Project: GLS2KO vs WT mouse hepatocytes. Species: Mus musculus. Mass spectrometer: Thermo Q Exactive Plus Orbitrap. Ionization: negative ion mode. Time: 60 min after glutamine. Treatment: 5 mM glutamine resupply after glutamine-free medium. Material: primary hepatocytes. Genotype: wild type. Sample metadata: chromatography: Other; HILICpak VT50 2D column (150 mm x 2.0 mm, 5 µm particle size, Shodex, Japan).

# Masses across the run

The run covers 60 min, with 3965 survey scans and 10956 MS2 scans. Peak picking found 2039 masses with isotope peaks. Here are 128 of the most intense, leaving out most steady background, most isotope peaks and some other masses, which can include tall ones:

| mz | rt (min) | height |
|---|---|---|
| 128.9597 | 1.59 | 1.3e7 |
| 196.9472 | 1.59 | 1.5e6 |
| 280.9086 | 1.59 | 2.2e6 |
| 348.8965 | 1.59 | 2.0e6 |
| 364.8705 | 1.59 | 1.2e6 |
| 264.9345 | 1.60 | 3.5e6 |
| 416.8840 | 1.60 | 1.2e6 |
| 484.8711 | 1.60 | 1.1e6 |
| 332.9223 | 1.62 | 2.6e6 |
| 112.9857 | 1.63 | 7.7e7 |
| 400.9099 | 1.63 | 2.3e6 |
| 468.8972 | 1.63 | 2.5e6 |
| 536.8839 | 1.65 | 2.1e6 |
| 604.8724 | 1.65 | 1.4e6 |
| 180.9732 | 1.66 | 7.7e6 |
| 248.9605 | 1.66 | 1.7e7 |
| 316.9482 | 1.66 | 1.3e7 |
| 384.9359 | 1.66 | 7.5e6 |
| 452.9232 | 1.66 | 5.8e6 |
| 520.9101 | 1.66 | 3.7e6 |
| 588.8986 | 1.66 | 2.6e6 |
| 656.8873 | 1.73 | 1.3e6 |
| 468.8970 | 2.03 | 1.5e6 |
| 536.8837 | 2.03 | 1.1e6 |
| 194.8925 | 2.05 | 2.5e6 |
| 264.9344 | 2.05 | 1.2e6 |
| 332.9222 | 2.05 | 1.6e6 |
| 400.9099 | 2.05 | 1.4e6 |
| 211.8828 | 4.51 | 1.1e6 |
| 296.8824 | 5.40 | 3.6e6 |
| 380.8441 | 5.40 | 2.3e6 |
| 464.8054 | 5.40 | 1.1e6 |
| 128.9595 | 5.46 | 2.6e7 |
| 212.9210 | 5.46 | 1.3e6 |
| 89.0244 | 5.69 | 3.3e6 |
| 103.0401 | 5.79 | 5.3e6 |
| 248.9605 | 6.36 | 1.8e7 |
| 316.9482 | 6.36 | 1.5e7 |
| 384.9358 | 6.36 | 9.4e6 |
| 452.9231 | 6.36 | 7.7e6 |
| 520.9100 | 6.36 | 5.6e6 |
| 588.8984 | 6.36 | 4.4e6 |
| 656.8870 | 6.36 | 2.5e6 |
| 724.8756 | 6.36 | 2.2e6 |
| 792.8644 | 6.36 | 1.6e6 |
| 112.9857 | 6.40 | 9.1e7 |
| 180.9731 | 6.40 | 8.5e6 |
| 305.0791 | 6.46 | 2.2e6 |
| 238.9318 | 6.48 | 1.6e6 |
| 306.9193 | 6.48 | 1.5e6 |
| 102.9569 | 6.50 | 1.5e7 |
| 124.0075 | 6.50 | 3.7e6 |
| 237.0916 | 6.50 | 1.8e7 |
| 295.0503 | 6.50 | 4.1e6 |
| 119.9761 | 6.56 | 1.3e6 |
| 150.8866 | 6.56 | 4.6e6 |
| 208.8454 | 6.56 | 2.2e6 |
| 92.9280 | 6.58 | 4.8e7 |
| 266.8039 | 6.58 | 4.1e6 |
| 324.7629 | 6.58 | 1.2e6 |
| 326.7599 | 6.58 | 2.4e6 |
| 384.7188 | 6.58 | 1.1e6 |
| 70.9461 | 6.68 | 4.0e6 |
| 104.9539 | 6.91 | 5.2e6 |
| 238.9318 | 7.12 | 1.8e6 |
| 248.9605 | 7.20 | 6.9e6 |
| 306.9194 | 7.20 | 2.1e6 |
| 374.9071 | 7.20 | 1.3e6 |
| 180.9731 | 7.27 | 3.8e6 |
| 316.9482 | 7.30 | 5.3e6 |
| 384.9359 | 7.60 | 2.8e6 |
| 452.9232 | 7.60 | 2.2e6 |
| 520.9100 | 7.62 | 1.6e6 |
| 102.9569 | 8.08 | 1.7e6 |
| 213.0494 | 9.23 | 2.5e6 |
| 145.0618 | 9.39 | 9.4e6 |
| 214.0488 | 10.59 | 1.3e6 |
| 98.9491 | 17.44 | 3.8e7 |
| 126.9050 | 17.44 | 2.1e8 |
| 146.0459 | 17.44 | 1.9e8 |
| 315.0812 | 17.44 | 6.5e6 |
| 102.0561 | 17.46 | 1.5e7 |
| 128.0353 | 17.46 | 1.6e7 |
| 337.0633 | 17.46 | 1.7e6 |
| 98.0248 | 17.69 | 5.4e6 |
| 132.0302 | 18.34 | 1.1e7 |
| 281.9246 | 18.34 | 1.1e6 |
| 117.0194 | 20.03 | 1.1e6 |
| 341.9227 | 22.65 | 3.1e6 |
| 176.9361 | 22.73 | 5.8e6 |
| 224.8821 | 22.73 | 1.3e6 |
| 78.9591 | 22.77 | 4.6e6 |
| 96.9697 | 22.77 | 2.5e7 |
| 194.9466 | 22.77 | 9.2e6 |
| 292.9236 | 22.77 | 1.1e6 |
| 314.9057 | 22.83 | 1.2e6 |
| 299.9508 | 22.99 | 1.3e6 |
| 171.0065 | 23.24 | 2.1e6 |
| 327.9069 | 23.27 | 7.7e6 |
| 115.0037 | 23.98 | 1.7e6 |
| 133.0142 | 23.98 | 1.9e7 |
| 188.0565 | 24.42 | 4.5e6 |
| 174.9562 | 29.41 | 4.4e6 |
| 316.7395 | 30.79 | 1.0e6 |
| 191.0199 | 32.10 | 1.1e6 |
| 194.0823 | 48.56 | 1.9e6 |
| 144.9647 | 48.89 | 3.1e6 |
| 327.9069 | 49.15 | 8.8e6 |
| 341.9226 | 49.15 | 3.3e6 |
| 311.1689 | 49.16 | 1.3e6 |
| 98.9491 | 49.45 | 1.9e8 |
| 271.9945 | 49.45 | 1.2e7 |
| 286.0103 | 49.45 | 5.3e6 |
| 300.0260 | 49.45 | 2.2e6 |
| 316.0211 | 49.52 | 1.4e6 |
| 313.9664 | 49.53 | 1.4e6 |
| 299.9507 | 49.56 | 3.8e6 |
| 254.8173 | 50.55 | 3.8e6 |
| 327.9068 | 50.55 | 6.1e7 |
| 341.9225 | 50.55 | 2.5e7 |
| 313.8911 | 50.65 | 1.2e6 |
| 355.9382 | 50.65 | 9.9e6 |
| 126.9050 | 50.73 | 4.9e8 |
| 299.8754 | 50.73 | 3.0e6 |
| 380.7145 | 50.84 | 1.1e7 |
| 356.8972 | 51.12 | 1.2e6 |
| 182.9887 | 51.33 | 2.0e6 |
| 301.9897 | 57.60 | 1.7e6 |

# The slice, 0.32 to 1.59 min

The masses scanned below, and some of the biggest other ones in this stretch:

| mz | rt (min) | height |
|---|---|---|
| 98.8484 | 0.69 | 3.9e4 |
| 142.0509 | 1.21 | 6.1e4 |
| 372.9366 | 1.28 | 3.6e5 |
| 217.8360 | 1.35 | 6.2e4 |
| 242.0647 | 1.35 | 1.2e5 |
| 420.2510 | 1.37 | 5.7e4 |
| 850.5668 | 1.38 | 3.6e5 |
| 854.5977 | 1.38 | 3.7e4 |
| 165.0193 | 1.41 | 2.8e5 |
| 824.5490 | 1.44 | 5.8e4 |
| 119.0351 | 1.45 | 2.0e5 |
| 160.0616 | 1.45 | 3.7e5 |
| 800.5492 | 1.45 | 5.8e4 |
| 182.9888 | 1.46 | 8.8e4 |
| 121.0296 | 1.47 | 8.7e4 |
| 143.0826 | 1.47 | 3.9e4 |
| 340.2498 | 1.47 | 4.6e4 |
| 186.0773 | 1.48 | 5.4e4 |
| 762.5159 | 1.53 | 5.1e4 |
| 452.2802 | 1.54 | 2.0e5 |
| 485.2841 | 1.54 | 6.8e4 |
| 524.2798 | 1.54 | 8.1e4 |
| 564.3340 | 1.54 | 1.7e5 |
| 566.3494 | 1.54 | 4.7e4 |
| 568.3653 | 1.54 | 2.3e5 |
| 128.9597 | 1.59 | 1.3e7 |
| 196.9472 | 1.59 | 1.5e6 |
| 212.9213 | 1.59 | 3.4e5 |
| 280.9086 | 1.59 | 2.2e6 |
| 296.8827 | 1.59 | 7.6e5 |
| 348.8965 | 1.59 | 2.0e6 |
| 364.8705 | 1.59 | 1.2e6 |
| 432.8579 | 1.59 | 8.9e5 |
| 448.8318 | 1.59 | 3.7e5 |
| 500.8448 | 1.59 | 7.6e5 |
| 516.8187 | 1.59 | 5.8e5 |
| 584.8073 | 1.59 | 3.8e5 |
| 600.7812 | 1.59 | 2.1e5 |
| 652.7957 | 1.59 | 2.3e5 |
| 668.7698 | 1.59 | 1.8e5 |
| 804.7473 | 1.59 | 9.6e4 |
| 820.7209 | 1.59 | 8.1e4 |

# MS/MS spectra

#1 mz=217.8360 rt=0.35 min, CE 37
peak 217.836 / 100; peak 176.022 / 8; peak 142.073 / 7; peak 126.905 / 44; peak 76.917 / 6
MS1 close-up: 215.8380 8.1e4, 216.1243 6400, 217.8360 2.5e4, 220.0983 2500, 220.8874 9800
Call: Likely inorganic or metal-containing ion.

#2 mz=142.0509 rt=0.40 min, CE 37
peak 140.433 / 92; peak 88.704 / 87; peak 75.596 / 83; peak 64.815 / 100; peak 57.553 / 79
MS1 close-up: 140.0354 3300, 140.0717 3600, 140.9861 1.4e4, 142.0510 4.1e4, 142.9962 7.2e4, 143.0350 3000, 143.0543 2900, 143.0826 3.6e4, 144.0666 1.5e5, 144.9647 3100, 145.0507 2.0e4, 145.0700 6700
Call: Tentative composition C6H8NO3-. This ion alone may not settle the call. Much of the strong signal is not assigned to this ion.

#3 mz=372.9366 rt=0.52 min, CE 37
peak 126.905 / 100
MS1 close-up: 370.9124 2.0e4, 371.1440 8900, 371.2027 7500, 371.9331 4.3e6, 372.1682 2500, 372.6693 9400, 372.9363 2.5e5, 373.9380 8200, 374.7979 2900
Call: Likely inorganic or metal-containing ion.

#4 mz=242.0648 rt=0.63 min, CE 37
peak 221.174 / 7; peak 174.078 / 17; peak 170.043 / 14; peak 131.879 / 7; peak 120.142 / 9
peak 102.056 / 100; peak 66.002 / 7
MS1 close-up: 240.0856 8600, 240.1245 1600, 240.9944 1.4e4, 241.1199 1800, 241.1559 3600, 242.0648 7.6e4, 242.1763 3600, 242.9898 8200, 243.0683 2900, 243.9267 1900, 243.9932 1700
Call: C8H13NNaO6-; most likely C7H13NO4 as [M-H+HCOONa]-. No structure assigned. Likely class: Carboxylic acids and derivatives. This ion alone may not settle the call.
Peaks: 174.078 = C7H12NO4- (CHNaO2 lost); 170.043 = C5H9NNaO4- (C3H4O2 lost); 102.056 = C4H8NO2-

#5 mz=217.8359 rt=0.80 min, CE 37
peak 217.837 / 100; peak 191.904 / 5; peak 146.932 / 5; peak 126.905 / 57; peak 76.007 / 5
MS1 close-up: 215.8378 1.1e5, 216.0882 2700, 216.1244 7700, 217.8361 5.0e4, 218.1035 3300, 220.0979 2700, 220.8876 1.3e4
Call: Likely inorganic or metal-containing ion.

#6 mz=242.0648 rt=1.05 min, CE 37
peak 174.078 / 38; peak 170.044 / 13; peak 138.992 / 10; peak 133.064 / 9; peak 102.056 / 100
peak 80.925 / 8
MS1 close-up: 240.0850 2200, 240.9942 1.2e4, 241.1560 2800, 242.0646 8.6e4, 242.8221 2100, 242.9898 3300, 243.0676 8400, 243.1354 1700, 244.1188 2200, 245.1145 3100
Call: C8H13NNaO6-; most likely C7H13NO4 as [M-H+HCOONa]-. No structure assigned. This ion alone may not settle the call.
Peaks: 174.078 = C7H12NO4- (CHNaO2 lost); 170.044 = C5H9NNaO4- (C3H4O2 lost); 133.064 = C7H10NaO-; 102.056 = C4H8NO2-

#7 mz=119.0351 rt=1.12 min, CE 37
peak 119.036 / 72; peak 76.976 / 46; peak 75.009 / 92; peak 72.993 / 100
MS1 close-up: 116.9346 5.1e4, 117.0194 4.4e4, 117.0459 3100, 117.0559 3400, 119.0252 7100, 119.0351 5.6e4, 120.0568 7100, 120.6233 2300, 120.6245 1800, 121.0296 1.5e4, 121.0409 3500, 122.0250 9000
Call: The ion is C4H7O4-.
Peaks: 119.036 = C4H7O4- (precursor); 75.009 = C2H3O3- (C2H4O lost); 72.993 = C2HO3- (C2H6O lost)

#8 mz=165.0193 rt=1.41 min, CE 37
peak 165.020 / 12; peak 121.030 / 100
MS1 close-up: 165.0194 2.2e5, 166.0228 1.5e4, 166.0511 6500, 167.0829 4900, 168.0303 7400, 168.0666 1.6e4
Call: C8H5O4-; most likely C8H6O4 as [M-H]-. No structure assigned.
Peaks: 165.020 = C8H5O4- (precursor); 121.030 = C7H5O2- (CO2 lost)

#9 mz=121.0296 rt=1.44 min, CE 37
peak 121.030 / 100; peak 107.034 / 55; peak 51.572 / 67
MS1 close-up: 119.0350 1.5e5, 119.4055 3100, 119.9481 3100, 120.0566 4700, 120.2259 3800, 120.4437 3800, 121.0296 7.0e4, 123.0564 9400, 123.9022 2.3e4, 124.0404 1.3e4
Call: The ion is C7H5O2-. Possibly formed in the source. Much of the strong signal is not assigned to this ion.

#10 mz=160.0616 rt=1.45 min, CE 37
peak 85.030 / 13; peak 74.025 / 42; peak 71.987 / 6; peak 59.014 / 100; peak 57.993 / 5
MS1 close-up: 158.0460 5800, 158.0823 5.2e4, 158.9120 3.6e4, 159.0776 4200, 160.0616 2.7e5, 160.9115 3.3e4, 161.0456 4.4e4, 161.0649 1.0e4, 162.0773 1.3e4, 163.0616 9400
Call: C6H10NO4-; most likely C6H11NO4 as [M-H]-. No structure assigned.
Possible structures for C6H11NO4 [M-H]- (probability): 4-[acetyl(hydroxy)amino]butanoic acid, CC(=O)N(O)CCCC(=O)O, p=0.26; none of these, p=0.74
Peaks: 85.030 = C4H5O2- (C2H5NO2 lost); 74.025 = C2H4NO2- (C4H6O2 lost); 59.014 = C2H3O2-; 57.993 = CNO2-

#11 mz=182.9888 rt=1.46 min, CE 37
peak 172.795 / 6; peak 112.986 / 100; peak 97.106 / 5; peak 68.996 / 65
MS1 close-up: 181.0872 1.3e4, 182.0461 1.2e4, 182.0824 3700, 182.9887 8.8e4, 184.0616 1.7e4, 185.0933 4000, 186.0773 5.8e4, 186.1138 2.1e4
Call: The ion is C3HF6O2-.
Peaks: 112.986 = C2F3O2- (CHF3 lost); 68.996 = CF3-

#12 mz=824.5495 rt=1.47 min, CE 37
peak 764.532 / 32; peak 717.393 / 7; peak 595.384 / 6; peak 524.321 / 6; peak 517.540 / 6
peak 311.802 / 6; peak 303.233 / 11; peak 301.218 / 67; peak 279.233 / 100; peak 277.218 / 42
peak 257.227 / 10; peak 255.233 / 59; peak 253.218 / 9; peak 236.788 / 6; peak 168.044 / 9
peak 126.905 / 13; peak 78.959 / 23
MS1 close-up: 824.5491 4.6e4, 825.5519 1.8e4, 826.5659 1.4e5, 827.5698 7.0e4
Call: [M+HCOO]- of PC 36:5, C44H78NO8P.
Peaks: 303.233 = C20H31O2-; 301.218 = C20H29O2-; 279.233 = C18H31O2-; 277.218 = C18H29O2-; 255.233 = C16H31O2-; 253.218 = C16H29O2-; 168.044 = C4H11NO4P-; 78.959 = O3P-

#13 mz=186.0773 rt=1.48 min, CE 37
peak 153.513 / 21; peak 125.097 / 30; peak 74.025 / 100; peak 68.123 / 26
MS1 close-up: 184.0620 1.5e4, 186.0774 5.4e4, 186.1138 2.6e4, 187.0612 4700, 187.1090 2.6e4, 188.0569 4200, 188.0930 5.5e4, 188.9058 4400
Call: C8H12NO4-; most likely C8H13NO4 as [M-H]-. No structure assigned. A better scan would help confirm this.
Peaks: 74.025 = C2H4NO2-

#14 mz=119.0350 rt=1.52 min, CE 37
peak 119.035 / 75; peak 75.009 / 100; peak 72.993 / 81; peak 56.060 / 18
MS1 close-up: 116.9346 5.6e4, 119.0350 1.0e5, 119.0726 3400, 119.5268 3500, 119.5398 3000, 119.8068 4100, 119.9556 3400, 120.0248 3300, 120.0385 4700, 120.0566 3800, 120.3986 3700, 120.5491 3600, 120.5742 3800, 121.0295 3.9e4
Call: C4H7O4-; most likely C4H8O4 as [M-H]-. No structure assigned.
Possible structures for C4H8O4 [M-H]- (probability): 4-Deoxythreonic acid, CC(O)C(O)C(=O)O, p=0.36; 2-hydroxy-3-methoxypropanoic acid, COCC(O)C(=O)O, p=0.04; none of these, p=0.60
Peaks: 119.035 = C4H7O4- (precursor); 75.009 = C2H3O3- (C2H4O lost); 72.993 = C2HO3- (C2H6O lost)

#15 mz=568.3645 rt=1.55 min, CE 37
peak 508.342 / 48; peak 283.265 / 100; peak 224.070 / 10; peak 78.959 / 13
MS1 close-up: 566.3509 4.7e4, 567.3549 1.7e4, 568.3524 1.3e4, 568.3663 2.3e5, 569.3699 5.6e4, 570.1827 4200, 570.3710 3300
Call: lysophosphatidylcholine; LPC 18:0; C26H54NO7P; [M+HCOO]-.
Peaks: 508.342 = C25H51NO7P- (C2H4O2 lost); 283.265 = C18H35O2-; 224.070 = C7H15NO5P-; 78.959 = O3P-

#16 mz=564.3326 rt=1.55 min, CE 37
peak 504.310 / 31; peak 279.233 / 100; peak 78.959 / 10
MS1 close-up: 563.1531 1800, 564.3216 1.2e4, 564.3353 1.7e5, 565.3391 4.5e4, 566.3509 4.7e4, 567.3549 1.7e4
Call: LPC 18:2, C26H50NO7P, [M+HCOO]-; lysophosphatidylcholine by its class-specific fragments. Double-bond position and branching are not determined.
Peaks: 504.310 = C25H47NO7P- (C2H4O2 lost); 279.233 = C18H31O2-; 78.959 = O3P-

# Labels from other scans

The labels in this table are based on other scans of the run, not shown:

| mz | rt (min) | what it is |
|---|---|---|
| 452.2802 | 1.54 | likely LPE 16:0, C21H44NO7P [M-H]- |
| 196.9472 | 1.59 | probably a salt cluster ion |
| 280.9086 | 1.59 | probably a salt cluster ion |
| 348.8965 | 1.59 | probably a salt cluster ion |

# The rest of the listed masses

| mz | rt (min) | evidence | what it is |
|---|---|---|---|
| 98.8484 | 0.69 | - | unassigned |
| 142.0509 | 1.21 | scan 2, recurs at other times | tentatively C6H8NO3- (the spectrum may be mixed) (perhaps background, or a peak's tail) |
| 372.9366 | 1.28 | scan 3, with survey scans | probably an isotope peak of 371.9333 |
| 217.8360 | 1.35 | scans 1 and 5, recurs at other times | probably an inorganic or metal-containing ion (perhaps background, or a peak's tail) |
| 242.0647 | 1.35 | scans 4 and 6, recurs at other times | probably C7H13NO4 [M-H+HCOONa]- (perhaps background, or a peak's tail) |
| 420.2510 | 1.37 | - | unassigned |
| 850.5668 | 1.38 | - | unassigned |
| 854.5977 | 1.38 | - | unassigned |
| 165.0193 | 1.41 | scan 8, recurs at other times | probably C8H6O4 [M-H]- (perhaps background, or a peak's tail) |
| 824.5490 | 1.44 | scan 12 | PC 36:5, C44H78NO8P [M+HCOO]- |
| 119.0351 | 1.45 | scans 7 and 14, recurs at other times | probably C4H8O4 [M-H]- (perhaps background, or a peak's tail) |
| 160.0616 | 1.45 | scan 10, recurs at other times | probably C6H11NO4 [M-H]- (perhaps background, or a peak's tail) |
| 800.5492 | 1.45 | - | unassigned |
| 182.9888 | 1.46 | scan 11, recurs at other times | C3HF6O2- (perhaps background, or a peak's tail) |
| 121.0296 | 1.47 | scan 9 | probably C7H5O2- (the spectrum may be mixed) |
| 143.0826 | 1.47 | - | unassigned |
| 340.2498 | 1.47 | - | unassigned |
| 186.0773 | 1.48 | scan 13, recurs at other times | probably C8H13NO4 [M-H]- (perhaps background, or a peak's tail) |
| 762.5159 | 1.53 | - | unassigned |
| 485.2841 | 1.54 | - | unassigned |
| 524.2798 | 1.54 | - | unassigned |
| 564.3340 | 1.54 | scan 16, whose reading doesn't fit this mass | unassigned |
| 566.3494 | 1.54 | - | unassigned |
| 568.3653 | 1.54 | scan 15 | LPC 18:0, C26H54NO7P [M+HCOO]- |
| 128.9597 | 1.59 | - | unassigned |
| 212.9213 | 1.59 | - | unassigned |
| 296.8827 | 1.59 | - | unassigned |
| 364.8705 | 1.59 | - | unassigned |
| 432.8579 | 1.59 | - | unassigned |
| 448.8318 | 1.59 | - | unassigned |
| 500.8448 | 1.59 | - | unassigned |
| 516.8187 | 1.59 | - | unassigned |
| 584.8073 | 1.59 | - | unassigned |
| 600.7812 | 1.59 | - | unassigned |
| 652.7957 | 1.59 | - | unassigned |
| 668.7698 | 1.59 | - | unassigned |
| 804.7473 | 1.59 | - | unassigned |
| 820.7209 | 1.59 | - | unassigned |